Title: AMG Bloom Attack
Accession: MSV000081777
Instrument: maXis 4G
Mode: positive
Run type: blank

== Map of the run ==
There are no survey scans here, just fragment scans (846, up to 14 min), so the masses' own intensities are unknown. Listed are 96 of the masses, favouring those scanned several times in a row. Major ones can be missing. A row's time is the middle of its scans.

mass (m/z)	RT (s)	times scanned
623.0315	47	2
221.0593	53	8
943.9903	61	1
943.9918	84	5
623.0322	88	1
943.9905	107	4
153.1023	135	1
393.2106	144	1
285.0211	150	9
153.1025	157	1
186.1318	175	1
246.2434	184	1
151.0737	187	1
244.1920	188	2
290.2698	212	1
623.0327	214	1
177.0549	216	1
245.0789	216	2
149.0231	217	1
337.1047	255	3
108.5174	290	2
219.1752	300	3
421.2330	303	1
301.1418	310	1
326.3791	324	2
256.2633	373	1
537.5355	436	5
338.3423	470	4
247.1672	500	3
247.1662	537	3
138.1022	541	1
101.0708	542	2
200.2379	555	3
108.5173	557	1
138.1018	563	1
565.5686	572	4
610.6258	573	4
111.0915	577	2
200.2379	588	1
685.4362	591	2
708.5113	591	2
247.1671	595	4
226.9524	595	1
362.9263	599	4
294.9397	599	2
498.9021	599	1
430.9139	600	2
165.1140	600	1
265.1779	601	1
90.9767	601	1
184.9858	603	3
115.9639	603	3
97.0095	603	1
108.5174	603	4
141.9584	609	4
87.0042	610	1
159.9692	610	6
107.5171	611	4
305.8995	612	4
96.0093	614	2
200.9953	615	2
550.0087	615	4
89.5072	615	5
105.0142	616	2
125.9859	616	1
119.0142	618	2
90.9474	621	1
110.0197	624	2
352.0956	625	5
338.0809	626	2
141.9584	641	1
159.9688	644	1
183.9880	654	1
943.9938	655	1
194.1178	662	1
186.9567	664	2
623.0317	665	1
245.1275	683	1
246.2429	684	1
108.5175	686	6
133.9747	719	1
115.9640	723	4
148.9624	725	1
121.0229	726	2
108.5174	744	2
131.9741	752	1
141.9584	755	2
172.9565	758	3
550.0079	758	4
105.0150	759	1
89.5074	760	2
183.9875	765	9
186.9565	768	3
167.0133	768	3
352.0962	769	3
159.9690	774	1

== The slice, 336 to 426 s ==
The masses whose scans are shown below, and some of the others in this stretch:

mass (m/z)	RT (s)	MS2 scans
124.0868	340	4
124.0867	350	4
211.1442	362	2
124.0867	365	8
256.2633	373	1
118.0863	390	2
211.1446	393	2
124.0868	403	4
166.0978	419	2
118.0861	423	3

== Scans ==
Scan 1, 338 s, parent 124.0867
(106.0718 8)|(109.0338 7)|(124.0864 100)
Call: The ion is C6H10N3+. A better scan would help confirm this.

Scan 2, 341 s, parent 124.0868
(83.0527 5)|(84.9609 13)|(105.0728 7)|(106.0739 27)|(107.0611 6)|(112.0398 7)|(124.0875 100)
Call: The ion is C6H10N3+. A better scan would help confirm this.

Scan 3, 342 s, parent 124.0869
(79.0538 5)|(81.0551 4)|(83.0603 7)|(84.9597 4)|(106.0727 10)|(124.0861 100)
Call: Ion formula probably C6H10N3+.

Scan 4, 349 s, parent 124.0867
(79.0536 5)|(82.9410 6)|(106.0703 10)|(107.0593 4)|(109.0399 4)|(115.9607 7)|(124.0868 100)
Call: Ion formula probably C6H10N3+.

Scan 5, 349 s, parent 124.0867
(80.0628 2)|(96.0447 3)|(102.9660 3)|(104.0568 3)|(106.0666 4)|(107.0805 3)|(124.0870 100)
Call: The ion is C6H10N3+. A better scan would help confirm this.

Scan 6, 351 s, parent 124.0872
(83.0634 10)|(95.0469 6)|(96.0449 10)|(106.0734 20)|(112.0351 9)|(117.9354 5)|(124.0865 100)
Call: The ion is C6H10N3+. A better scan would help confirm this.

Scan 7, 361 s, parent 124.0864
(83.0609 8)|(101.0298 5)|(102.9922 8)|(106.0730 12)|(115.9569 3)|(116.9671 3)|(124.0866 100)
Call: The ion is C6H10N3+. A better scan would help confirm this.

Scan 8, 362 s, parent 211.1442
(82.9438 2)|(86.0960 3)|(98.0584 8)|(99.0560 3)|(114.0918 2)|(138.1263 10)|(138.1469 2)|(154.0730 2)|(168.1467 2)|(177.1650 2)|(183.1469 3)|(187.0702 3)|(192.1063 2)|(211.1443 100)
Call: [M+H]+ of C11H18N2O2; a weak lead is Cyclo(proline-leucine), CC(C)CC1NC(=O)C2CCCN2C1=O or something close to it.
Ranked candidates for C11H18N2O2 [M+H]+: 0.44 Cyclo(proline-leucine), CC(C)CC1NC(=O)C2CCCN2C1=O | 0.07 CCCCC1NC(=O)C2CCCN2C1=O | 0.49 not listed
Peaks: 86.0960 C5H12N+ | 98.0584 C5H8NO+ | 99.0560 C4H7N2O+ | 114.0918 C6H12NO+ loss of C5H7NO | 138.1263 C9H16N+ loss of C2H3NO2 | 183.1469 C10H19N2O+ loss of CO | 211.1443 precursor

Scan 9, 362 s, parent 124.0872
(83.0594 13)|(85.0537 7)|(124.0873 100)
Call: The ion is C6H10N3+. A better scan would help confirm this.
Peaks: 83.0594 C4H7N2+ loss of C2H3N | 124.0873 precursor

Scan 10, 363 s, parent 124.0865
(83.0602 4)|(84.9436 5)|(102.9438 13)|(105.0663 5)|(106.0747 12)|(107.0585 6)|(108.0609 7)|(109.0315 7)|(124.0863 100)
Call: Ion formula probably C6H10N3+.

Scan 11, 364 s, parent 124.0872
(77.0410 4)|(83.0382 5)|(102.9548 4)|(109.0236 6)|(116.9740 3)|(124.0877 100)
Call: Ion formula probably C6H10N3+. A better scan would help confirm this.

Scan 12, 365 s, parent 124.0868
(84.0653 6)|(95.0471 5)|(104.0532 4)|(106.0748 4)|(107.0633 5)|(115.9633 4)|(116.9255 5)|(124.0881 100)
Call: The ion is C6H10N3+. A better scan would help confirm this.

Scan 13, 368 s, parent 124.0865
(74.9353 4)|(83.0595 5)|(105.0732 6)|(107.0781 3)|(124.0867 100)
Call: Ion formula probably C6H10N3+. A better scan would help confirm this.

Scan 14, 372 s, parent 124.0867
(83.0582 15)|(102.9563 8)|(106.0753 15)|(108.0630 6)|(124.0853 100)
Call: The ion is C6H10N3+. A better scan would help confirm this.

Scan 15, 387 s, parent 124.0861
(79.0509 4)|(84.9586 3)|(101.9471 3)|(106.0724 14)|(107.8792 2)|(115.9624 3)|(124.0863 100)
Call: The ion is C6H10N3+. A better scan would help confirm this.

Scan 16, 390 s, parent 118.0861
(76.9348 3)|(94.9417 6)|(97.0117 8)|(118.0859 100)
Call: The ion is C5H12NO2+. A better scan would help confirm this.

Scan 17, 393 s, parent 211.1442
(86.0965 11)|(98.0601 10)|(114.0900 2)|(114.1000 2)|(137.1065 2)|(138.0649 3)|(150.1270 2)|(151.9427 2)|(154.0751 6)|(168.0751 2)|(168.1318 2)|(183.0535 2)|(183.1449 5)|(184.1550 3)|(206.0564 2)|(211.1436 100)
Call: [M+H]+ of C11H18N2O2; a weak lead is Cyclo(proline-leucine), CC(C)CC1NC(=O)C2CCCN2C1=O or something close to it.

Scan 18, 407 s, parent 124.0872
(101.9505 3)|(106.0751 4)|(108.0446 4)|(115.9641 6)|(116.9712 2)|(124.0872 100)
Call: The ion is C6H10N3+. A better scan would help confirm this.

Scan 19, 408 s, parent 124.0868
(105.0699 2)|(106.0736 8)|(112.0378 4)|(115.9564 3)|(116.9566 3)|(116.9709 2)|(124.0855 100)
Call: Ion formula probably C6H10N3+. A better scan would help confirm this.

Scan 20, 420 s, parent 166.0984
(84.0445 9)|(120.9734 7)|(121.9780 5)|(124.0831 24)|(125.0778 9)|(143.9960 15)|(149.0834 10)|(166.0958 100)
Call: Ion formula probably C8H12N3O+. A better scan would help confirm this.

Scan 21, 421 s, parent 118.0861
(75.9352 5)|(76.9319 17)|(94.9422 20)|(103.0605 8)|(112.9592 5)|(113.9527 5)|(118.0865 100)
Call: The ion is C5H12NO2+. A better scan would help confirm this.

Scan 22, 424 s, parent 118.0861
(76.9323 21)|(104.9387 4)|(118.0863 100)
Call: The ion is C5H12NO2+. A better scan would help confirm this.

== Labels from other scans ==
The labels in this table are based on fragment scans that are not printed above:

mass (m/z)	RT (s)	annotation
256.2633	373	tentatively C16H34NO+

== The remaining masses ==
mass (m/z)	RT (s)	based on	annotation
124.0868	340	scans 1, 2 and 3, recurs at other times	probably C6H10N3+ (perhaps background, or a peak's tail)
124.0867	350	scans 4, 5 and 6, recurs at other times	tentatively C6H10N3+ (perhaps background, or a peak's tail)
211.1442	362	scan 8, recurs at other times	tentatively Cyclo(proline-leucine) or an isomer, C11H18N2O2 [M+H]+ (perhaps background, or a peak's tail)
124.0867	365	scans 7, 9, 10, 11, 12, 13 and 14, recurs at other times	probably C6H10N3+ (perhaps background, or a peak's tail)
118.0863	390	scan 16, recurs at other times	probably C5H12NO2+ (perhaps background, or a peak's tail)
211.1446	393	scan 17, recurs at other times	tentatively Cyclo(proline-leucine) or an isomer, C11H18N2O2 [M+H]+ (perhaps background, or a peak's tail)
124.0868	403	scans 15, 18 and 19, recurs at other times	probably C6H10N3+ (perhaps background, or a peak's tail)
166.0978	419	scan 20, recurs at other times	tentatively C8H12N3O+ (perhaps background, or a peak's tail)
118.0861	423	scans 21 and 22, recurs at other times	probably C5H12NO2+ (perhaps background, or a peak's tail)